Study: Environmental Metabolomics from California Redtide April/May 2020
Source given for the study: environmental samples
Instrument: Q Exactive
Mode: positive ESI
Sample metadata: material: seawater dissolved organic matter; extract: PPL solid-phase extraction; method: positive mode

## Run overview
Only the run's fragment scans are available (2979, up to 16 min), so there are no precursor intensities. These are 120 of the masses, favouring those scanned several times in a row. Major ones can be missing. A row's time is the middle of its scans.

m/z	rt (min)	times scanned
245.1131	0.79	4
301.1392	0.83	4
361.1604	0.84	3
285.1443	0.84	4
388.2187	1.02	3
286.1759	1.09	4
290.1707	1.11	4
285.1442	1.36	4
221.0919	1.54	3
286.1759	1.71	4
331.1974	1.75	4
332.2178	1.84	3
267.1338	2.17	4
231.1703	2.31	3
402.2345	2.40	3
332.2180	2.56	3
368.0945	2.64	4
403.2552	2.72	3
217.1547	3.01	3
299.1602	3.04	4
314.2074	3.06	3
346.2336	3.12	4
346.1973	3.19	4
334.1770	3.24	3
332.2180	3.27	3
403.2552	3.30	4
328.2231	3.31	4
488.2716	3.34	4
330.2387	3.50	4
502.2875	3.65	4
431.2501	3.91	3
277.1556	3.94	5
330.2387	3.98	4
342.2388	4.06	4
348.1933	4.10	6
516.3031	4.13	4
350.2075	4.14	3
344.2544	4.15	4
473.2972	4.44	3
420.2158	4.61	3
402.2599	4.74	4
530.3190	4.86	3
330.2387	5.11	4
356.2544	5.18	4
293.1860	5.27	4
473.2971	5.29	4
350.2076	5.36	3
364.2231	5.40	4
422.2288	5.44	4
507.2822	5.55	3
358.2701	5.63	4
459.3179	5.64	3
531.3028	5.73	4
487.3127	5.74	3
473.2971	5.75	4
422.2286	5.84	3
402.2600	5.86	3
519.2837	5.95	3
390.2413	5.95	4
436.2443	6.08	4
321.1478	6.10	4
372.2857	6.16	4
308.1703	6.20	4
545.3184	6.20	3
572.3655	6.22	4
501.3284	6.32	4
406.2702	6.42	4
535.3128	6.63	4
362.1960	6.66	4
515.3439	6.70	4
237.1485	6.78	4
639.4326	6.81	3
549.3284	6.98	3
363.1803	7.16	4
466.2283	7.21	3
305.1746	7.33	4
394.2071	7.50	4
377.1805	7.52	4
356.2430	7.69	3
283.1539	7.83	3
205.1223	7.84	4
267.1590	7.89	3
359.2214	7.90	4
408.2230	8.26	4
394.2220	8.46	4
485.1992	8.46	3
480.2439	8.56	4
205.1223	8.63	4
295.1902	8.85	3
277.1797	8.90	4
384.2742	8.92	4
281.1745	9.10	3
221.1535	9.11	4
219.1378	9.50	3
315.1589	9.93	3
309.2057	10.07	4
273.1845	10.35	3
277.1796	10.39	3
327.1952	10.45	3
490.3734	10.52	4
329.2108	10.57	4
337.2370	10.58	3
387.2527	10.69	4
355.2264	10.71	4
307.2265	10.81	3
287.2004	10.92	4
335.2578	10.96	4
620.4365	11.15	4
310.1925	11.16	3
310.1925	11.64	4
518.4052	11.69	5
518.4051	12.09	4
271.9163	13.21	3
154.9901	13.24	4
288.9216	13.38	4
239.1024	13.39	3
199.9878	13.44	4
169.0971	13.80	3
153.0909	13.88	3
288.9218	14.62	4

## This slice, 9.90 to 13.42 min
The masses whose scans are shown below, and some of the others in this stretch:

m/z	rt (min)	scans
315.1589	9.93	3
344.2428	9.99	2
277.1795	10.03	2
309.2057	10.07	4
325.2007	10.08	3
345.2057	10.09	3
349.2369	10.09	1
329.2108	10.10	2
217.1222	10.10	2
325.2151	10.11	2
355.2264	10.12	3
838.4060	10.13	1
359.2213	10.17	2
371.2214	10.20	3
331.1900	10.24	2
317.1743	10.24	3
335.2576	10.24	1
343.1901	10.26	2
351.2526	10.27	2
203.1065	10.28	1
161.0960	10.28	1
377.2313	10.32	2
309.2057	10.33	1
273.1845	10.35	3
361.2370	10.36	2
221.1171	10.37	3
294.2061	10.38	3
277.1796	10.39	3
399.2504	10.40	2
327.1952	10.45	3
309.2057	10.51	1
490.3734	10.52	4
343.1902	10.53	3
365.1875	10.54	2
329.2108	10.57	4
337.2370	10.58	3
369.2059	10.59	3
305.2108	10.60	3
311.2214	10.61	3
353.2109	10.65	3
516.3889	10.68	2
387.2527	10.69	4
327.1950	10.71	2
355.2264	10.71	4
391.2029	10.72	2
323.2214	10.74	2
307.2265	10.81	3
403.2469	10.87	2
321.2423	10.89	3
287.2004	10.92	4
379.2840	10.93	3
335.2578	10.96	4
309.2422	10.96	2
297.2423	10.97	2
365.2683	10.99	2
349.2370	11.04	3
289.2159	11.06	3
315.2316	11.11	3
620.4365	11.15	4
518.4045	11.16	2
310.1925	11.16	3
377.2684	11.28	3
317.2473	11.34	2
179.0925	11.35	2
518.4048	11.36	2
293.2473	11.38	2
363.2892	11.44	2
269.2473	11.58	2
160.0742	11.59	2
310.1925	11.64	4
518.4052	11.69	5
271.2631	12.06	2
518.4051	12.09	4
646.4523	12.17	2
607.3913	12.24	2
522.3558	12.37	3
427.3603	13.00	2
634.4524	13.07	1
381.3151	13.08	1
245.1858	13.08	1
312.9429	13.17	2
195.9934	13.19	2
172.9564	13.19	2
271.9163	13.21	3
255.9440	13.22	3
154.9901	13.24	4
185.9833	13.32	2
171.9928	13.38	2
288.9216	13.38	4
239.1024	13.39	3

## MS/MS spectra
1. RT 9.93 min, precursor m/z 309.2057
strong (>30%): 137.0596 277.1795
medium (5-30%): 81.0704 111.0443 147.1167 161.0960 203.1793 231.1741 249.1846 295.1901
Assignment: Ion C18H29O4+, likely [M+H]+ of C18H28O4; structure open.
Peaks: 81.0704 C6H9+; 111.0443 C6H7O2+; 137.0596 C8H9O2+; 147.1167 C11H15+; 161.0960 C11H13O+; 203.1793 C15H23+; 231.1741 C16H23O+; 249.1846 C16H25O2+; 277.1795 C17H25O3+; 295.1901 C17H27O4+

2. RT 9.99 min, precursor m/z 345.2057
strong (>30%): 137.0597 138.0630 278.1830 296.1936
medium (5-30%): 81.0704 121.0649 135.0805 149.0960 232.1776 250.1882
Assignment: Ion formula C21H29O4+; adduct and structure open.
Peaks: 81.0704 C6H9+; 121.0649 C8H9O+; 135.0805 C9H11O+; 137.0597 C8H9O2+; 149.0960 C10H13O+

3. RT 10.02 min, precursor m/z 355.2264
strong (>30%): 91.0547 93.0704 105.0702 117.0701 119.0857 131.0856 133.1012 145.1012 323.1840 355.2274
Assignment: Ion formula C23H31O3+; adduct and structure open.
Peaks: 91.0547 C7H7+; 93.0704 C7H9+; 105.0702 C8H9+; 117.0701 C9H9+; 119.0857 C9H11+; 131.0856 C10H11+; 133.1012 C10H13+; 145.1012 C11H13+; 355.2274 C23H31O3+ (precursor)

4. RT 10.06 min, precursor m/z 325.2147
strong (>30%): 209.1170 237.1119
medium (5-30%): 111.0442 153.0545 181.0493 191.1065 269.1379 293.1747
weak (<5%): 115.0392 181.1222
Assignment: By mass alone: 111.0442 C6H7O2+.

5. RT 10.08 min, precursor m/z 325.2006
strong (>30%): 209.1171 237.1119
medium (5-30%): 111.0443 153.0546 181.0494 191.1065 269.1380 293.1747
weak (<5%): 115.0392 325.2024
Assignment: Ion C18H29O5+, likely [M+H]+ of C18H28O5; structure open.
Peaks: 111.0443 C6H7O2+; 153.0546 C8H9O3+; 181.0494 C9H9O4+; 191.1065 C12H15O2+; 209.1171 C12H17O3+; 237.1119 C13H17O4+; 269.1380 C14H21O5+; 293.1747 C17H25O4+; 325.2024 C18H29O5+ (precursor)

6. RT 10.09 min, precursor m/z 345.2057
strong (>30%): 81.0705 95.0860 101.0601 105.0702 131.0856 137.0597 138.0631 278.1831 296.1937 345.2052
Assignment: Ion formula C21H29O4+; adduct and structure open.
Peaks: 81.0705 C6H9+; 95.0860 C7H11+; 101.0601 C5H9O2+; 105.0702 C8H9+; 131.0856 C10H11+; 137.0597 C8H9O2+; 345.2052 C21H29O4+ (precursor)

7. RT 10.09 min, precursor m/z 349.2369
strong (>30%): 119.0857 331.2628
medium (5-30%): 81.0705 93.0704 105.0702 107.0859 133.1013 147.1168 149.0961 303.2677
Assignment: Ion formula C21H33O4+; adduct and structure open.
Peaks: 81.0705 C6H9+; 93.0704 C7H9+; 105.0702 C8H9+; 107.0859 C8H11+; 119.0857 C9H11+; 133.1013 C10H13+; 147.1168 C11H15+; 149.0961 C10H13O+

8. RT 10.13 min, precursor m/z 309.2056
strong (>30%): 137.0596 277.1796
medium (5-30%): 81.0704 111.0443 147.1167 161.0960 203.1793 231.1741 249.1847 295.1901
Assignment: Ion formula C18H29O4+; adduct and structure open.
Peaks: 81.0704 C6H9+; 111.0443 C6H7O2+; 137.0596 C8H9O2+; 147.1167 C11H15+; 161.0960 C11H13O+; 203.1793 C15H23+; 231.1741 C16H23O+; 249.1847 C16H25O2+; 277.1796 C17H25O3+; 295.1901 C17H27O4+

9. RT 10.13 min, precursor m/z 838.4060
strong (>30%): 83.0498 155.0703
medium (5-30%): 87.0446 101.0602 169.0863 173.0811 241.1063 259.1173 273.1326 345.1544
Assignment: Ion C38H64NO19+, likely [M+NH4]+ of C38H60O19; structure open.
Peaks: 83.0498 C5H7O+; 87.0446 C4H7O2+; 101.0602 C5H9O2+; 155.0703 C8H11O3+; 169.0863 C9H13O3+; 173.0811 C8H13O4+; 259.1173 C12H19O6+; 273.1326 C13H21O6+; 345.1544 C16H25O8+

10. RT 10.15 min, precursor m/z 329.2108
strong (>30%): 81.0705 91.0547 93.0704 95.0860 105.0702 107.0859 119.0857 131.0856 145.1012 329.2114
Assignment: Ion formula C21H29O3+; adduct and structure open.
Peaks: 81.0705 C6H9+; 91.0547 C7H7+; 93.0704 C7H9+; 95.0860 C7H11+; 105.0702 C8H9+; 107.0859 C8H11+; 119.0857 C9H11+; 131.0856 C10H11+; 145.1012 C11H13+; 329.2114 C21H29O3+ (precursor)

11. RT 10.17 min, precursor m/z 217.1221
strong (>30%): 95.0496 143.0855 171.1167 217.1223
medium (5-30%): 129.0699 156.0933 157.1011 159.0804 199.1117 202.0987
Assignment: Ion formula C14H17O2+; adduct and structure open.
Peaks: 95.0496 C6H7O+; 129.0699 C10H9+; 143.0855 C11H11+; 156.0933 C12H12+•; 157.1011 C12H13+; 159.0804 C11H11O+; 171.1167 C13H15+; 199.1117 C14H15O+; 202.0987 C13H14O2+•; 217.1223 C14H17O2+ (precursor)

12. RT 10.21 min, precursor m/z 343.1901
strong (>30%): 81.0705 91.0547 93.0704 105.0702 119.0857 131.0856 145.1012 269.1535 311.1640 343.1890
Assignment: Ion formula C21H27O4+; adduct and structure open.
Peaks: 81.0705 C6H9+; 91.0547 C7H7+; 93.0704 C7H9+; 105.0702 C8H9+; 119.0857 C9H11+; 131.0856 C10H11+; 145.1012 C11H13+; 269.1535 C18H21O2+; 311.1640 C20H23O3+; 343.1890 C21H27O4+ (precursor)

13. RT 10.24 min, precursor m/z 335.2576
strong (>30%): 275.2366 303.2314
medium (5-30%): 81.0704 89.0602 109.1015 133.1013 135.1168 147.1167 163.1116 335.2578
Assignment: Ion C21H35O3+, likely [M+H]+ of C21H34O3; structure open.
Peaks: 81.0704 C6H9+; 109.1015 C8H13+; 133.1013 C10H13+; 135.1168 C10H15+; 147.1167 C11H15+; 163.1116 C11H15O+; 275.2366 C19H31O+; 303.2314 C20H31O2+; 335.2578 C21H35O3+ (precursor)

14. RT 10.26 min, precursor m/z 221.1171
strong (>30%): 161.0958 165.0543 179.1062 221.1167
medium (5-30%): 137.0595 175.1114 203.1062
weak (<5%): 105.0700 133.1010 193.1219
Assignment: Ion C13H17O3+, likely [M+H]+ of C13H16O3; structure open.
Peaks: 133.1010 C10H13+; 137.0595 C8H9O2+; 161.0958 C11H13O+; 165.0543 C9H9O3+; 175.1114 C12H15O+; 179.1062 C11H15O2+; 203.1062 C13H15O2+; 221.1167 C13H17O3+ (precursor)
Candidates for C13H16O3 [M+H]+, with the chance of each: CC(=O)C=CC12OC1(C)C=CC(=O)C2(C)C 0.29; 7-tert-butyl-1-oxaspiro[4.5]deca-6,9-diene-2,8-dione, CC(C)(C)C1=CC2(C=CC1=O)CCC(=O)O2 0.05; other 0.66

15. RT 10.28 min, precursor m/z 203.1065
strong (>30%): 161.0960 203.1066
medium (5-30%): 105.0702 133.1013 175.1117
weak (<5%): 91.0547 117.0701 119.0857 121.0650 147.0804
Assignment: Ion formula C13H15O2+; adduct and structure open.
Peaks: 105.0702 C8H9+; 133.1013 C10H13+; 161.0960 C11H13O+; 175.1117 C12H15O+; 203.1066 C13H15O2+ (precursor)

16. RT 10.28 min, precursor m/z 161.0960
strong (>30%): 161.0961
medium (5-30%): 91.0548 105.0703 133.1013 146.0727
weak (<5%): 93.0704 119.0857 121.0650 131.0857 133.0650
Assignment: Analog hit: 4-Phenyl-3-buten-2-one | CC(=O)C=Cc1ccccc1 | [M+H]+ | delta +14.0157 | +CH2. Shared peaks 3, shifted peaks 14. That gives C11H12O ([M+H]+). Likely change: one more CH2 (methylated form or homolog). The link is tentative.
Peaks: 91.0548 C7H7+; 93.0704 C7H9+; 105.0703 C8H9+; 119.0857 C9H11+; 121.0650 C8H9O+; 131.0857 C10H11+; 133.1013 C10H13+; 146.0727 C10H10O+•; 161.0961 C11H13O+ (precursor)

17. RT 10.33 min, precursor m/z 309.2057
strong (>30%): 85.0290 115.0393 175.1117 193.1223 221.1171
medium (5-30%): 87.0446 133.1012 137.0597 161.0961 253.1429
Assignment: Ion C18H29O4+, likely [M+H]+ of C18H28O4; structure open.
Peaks: 85.0290 C4H5O2+; 87.0446 C4H7O2+; 115.0393 C5H7O3+; 133.1012 C10H13+; 137.0597 C8H9O2+; 161.0961 C11H13O+; 175.1117 C12H15O+; 193.1223 C12H17O2+; 221.1171 C13H17O3+; 253.1429 C14H21O4+

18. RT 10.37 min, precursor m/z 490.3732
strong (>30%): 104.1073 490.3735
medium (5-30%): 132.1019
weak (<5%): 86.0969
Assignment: [M+H]+ of C26H51NO7; probably LDGCC 16:0, CCCCCCCCCCCCCCCC(=O)OCC(O)COC(OCC[N+](C)(C)C)C(=O)[O-] or a near isomer.
Peaks: 104.1073 C5H14NO+; 132.1019 C6H14NO2+; 490.3735 C26H52NO7+ (precursor)

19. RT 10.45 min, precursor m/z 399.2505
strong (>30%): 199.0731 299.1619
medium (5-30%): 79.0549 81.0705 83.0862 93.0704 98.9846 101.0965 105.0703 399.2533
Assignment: [M+H]+ of C18H39O7P; best candidate, uncertain: Tri(butoxyethyl)phosphate, CCCCOCCOP(=O)(OCCOCCCC)OCCOCCCC.
Peaks: 79.0549 C6H7+; 81.0705 C6H9+; 83.0862 C6H11+; 93.0704 C7H9+; 98.9846 H4O4P+; 101.0965 C6H13O+; 105.0703 C8H9+; 199.0731 C6H16O5P+; 299.1619 C12H28O6P+; 399.2533 C18H40O7P+ (precursor)
Candidates for C18H39O7P [M+H]+, with the chance of each: Tri(butoxyethyl)phosphate, CCCCOCCOP(=O)(OCCOCCCC)OCCOCCCC 0.61; other 0.39

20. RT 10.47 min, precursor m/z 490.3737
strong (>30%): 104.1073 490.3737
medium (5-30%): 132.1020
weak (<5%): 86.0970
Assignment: [M+H]+ of C26H51NO7; probably LDGCC 16:0, CCCCCCCCCCCCCCCC(=O)OCC(O)COC(OCC[N+](C)(C)C)C(=O)[O-] or a near isomer.
Peaks: 104.1073 C5H14NO+; 132.1020 C6H14NO2+; 490.3737 C26H52NO7+ (precursor)

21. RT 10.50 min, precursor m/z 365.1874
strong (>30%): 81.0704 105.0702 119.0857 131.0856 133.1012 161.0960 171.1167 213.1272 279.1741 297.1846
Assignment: Ranked ion formulas (unconfirmed): C20H30O4P+, score 0.81; C21H30ClO3+, score 0.17. The first would be C20H29O4P as [M+H]+. If C20H30O4P+: peaks explained: 279.1741 C20H23O+, 213.1272 C15H17O+, 171.1167 C13H15+, 161.0960 C11H13O+, 133.1012 C10H13+, 131.0856 C10H11+, 119.0857 C9H11+, 105.0702 C8H9+, 81.0704 C6H9+.

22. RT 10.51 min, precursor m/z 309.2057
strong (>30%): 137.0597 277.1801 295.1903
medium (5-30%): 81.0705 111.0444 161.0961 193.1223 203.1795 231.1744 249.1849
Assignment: Ion C18H29O4+, likely [M+H]+ of C18H28O4; structure open.
Peaks: 81.0705 C6H9+; 111.0444 C6H7O2+; 137.0597 C8H9O2+; 161.0961 C11H13O+; 193.1223 C12H17O2+; 203.1795 C15H23+; 231.1744 C16H23O+; 249.1849 C16H25O2+; 277.1801 C17H25O3+; 295.1903 C17H27O4+

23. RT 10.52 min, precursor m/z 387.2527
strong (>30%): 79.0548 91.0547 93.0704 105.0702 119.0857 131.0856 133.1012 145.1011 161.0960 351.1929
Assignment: Ion formula C24H35O4+; adduct and structure open.
Peaks: 79.0548 C6H7+; 91.0547 C7H7+; 93.0704 C7H9+; 105.0702 C8H9+; 119.0857 C9H11+; 131.0856 C10H11+; 133.1012 C10H13+; 145.1011 C11H13+; 161.0960 C11H13O+

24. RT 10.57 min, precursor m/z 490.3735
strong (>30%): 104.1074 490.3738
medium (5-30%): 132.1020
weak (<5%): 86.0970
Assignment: [M+H]+ of C26H51NO7; probably LDGCC 16:0, CCCCCCCCCCCCCCCC(=O)OCC(O)COC(OCC[N+](C)(C)C)C(=O)[O-] or a near isomer.
Peaks: 104.1074 C5H14NO+; 132.1020 C6H14NO2+; 490.3738 C26H52NO7+ (precursor)

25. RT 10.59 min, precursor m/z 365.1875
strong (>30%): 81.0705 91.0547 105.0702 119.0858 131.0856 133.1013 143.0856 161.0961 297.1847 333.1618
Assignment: Ranked ion formulas (unconfirmed): C20H30O4P+, score 0.20. Neutral losses: CH4O to 333.1618. By mass alone: 143.0856 C11H11+, 133.1013 C10H13+, 131.0856 C10H11+, 119.0858 C9H11+, 105.0702 C8H9+, 91.0547 C7H7+. Possible markers: 91.0547 (benzyl or tropylium).

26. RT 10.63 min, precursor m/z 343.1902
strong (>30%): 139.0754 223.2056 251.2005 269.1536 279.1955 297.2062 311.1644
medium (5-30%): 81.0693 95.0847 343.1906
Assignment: Ion formula C21H27O4+; adduct and structure open.
Peaks: 81.0693 C6H9+; 95.0847 C7H11+; 139.0754 C8H11O2+; 269.1536 C18H21O2+; 311.1644 C20H23O3+; 343.1906 C21H27O4+ (precursor)

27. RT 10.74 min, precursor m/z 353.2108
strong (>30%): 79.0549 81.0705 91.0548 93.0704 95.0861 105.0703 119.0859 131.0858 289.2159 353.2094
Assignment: Best ion formula, uncertain: C23H29O3+.
Peaks: 79.0549 C6H7+; 81.0705 C6H9+; 91.0548 C7H7+; 93.0704 C7H9+; 95.0861 C7H11+; 105.0703 C8H9+; 119.0859 C9H11+; 131.0858 C10H11+; 353.2094 C23H29O3+ (precursor)

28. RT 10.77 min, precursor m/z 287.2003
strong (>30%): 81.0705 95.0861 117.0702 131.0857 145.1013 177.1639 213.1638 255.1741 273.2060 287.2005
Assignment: Ion formula C19H27O2+; adduct and structure open.
Peaks: 81.0705 C6H9+; 95.0861 C7H11+; 117.0702 C9H9+; 131.0857 C10H11+; 145.1013 C11H13+; 177.1639 C13H21+; 213.1638 C16H21+; 255.1741 C18H23O+; 287.2005 C19H27O2+ (precursor)

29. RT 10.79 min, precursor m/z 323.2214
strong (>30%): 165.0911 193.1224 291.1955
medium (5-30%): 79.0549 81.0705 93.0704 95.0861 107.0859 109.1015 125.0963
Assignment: Ion C19H31O4+, likely [M+H]+ of C19H30O4; structure open.
Peaks: 79.0549 C6H7+; 81.0705 C6H9+; 93.0704 C7H9+; 95.0861 C7H11+; 107.0859 C8H11+; 109.1015 C8H13+; 125.0963 C8H13O+; 165.0911 C10H13O2+; 193.1224 C12H17O2+; 291.1955 C18H27O3+

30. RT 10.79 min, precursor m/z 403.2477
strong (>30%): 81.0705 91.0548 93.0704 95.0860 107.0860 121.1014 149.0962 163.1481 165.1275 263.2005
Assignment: Best ion formula, uncertain: C24H35O5+. This ion alone may not settle the call.
Peaks: 81.0705 C6H9+; 91.0548 C7H7+; 93.0704 C7H9+; 95.0860 C7H11+; 107.0860 C8H11+; 121.1014 C9H13+; 149.0962 C10H13O+; 163.1481 C12H19+; 165.1275 C11H17O+; 263.2005 C17H27O2+

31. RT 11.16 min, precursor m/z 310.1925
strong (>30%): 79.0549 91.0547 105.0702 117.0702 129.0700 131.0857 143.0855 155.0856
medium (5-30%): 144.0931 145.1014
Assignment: Best ion formula, uncertain: C19H24N3O+.
Peaks: 79.0549 C6H7+; 91.0547 C7H7+; 105.0702 C8H9+; 117.0702 C9H9+; 129.0700 C10H9+; 131.0857 C10H11+; 143.0855 C11H11+; 144.0931 C11H12+•; 145.1014 C11H13+; 155.0856 C12H11+

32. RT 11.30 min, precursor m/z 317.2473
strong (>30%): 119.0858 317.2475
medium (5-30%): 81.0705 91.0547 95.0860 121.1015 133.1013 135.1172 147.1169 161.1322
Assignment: Tentatively the lipid FA 20:5 methyl ester (C21H32O2, [M+H]+).
Peaks: 81.0705 C6H9+; 91.0547 C7H7+; 95.0860 C7H11+; 119.0858 C9H11+; 121.1015 C9H13+; 133.1013 C10H13+; 135.1172 C10H15+; 147.1169 C11H15+; 161.1322 C12H17+; 317.2475 C21H33O2+ (precursor)

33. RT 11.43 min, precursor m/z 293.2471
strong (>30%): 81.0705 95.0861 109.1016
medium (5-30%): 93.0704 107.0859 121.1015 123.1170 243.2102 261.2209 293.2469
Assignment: Neutral losses: CH4O to 261.2209. By mass alone: 123.1170 C9H15+, 121.1015 C9H13+, 109.1016 C8H13+, 107.0859 C8H11+, 95.0861 C7H11+, 93.0704 C7H9+.

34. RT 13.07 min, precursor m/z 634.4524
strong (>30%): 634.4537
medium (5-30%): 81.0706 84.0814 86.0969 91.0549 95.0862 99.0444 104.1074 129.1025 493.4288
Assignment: By mass alone: 129.1025 C6H13N2O+, 104.1074 C5H14NO+, 99.0444 C5H7O2+, 86.0969 C5H12N+. Possible markers: 104.1074 (choline), 86.0969 (leucine or isoleucine immonium).

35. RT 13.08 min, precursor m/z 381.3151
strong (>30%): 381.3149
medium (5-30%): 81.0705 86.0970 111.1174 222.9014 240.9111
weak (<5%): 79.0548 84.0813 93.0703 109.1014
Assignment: By mass alone: 111.1174 C8H15+, 109.1014 C8H13+, 93.0703 C7H9+, 86.0970 C5H12N+, 84.0813 C5H10N+. Possible markers: 86.0970 (leucine or isoleucine immonium), 84.0813 (lysine or pipecolate immonium).

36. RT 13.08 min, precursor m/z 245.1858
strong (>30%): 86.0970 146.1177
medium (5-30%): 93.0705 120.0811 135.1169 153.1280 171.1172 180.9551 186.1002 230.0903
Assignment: Ion C12H25N2O3+, likely [M+H]+ of C12H24N2O3; structure open. Likely class: Carboxylic acids and derivatives.
Peaks: 86.0970 C5H12N+; 93.0705 C7H9+; 120.0811 C8H10N+; 135.1169 C10H15+; 146.1177 C7H16NO2+; 153.1280 C10H17O+
Candidates for C12H24N2O3 [M+H]+, with the chance of each: Leucylleucine, CC(C)CC(N)C(=O)NC(CC(C)C)C(=O)O 0.16; H-Leu-Ile-OH, CCC(C)C(NC(=O)C(N)CC(C)C)C(=O)O 0.07; Isoleucylisoleucine, CCC(C)C(N)C(=O)NC(C(=O)O)C(C)CC 0.03; H-Ile-Leu-OH, CCC(C)C(N)C(=O)NC(CC(C)C)C(=O)O 0.03; other 0.71

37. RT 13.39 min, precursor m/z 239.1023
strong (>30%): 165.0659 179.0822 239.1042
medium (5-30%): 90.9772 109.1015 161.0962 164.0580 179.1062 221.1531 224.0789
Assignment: Best ion formula, uncertain: C11H15N2O4+.
Peaks: 109.1015 C8H13+; 164.0580 C8H8N2O2+•; 165.0659 C8H9N2O2+; 179.0822 C9H11N2O2+; 224.0789 C10H12N2O4+•; 239.1042 C11H15N2O4+ (precursor)

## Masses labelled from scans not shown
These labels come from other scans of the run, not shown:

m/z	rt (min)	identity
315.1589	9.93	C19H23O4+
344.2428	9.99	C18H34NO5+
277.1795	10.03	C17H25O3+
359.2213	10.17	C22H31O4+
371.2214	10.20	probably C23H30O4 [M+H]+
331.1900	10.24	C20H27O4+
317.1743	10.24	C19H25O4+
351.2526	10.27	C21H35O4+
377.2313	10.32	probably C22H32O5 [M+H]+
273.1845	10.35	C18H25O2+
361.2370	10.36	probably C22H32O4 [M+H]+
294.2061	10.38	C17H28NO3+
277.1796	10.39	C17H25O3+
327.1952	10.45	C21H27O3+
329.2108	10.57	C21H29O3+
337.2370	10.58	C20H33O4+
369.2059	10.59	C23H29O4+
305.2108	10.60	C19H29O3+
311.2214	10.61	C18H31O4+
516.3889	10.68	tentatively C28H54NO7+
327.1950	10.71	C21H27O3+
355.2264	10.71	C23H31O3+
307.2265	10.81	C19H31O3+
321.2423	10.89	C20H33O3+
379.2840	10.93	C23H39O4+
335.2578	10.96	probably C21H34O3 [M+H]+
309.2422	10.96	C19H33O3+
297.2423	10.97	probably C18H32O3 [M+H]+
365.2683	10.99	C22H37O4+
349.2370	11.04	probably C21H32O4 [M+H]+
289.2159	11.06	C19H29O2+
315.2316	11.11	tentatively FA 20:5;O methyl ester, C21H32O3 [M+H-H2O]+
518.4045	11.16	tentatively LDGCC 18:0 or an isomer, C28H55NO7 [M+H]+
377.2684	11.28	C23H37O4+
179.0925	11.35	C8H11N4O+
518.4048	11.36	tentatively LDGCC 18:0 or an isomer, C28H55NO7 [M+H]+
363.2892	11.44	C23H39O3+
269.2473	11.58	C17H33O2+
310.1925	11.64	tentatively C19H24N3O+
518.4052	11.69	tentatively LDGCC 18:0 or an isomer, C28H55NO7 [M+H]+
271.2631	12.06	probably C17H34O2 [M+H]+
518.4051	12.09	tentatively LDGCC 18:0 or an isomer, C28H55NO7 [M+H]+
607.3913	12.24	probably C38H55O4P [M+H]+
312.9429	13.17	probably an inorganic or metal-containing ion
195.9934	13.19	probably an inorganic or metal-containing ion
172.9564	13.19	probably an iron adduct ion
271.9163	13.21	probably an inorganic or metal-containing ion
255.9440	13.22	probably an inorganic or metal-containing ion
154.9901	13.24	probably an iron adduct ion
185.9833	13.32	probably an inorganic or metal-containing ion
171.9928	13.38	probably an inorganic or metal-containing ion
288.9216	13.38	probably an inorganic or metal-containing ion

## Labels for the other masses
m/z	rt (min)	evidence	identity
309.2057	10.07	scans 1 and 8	probably C18H28O4 [M+H]+
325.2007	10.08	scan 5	probably C18H28O5 [M+H]+
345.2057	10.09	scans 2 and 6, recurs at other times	C21H29O4+ (perhaps background, or a peak's tail)
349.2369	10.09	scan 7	C21H33O4+
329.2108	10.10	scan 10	C21H29O3+
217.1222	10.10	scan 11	C14H17O2+
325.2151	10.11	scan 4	unknown
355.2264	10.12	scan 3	C23H31O3+
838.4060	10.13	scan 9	probably C38H60O19 [M+NH4]+
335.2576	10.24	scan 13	probably C21H34O3 [M+H]+
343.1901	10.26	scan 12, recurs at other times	C21H27O4+ (perhaps background, or a peak's tail)
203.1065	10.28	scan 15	C13H15O2+
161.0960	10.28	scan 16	probably C11H12O [M+H]+
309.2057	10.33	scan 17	probably C18H28O4 [M+H]+
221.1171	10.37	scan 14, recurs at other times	probably C13H16O3 [M+H]+ (perhaps background, or a peak's tail)
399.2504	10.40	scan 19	tentatively Tri(butoxyethyl)phosphate, C18H39O7P [M+H]+, usually a lab contaminant
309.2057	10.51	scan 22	probably C18H28O4 [M+H]+
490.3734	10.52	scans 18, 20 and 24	likely LDGCC 16:0 or an isomer, C26H51NO7 [M+H]+
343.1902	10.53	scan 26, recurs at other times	C21H27O4+ (perhaps background, or a peak's tail)
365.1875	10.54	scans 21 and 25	unknown
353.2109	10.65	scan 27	tentatively C23H29O3+
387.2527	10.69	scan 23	C24H35O4+
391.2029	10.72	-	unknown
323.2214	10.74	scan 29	probably C19H30O4 [M+H]+
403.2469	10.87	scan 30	tentatively C24H35O5+
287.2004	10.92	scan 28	C19H27O2+
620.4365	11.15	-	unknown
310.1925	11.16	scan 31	tentatively C19H24N3O+
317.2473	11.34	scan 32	tentatively FA 20:5 methyl ester, C21H32O2 [M+H]+
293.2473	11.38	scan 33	unknown
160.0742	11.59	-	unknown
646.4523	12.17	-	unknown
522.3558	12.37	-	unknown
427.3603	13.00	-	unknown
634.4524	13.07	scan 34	unknown
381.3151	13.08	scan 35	unknown
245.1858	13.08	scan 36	probably C12H24N2O3 [M+H]+
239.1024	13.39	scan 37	tentatively C11H15N2O4+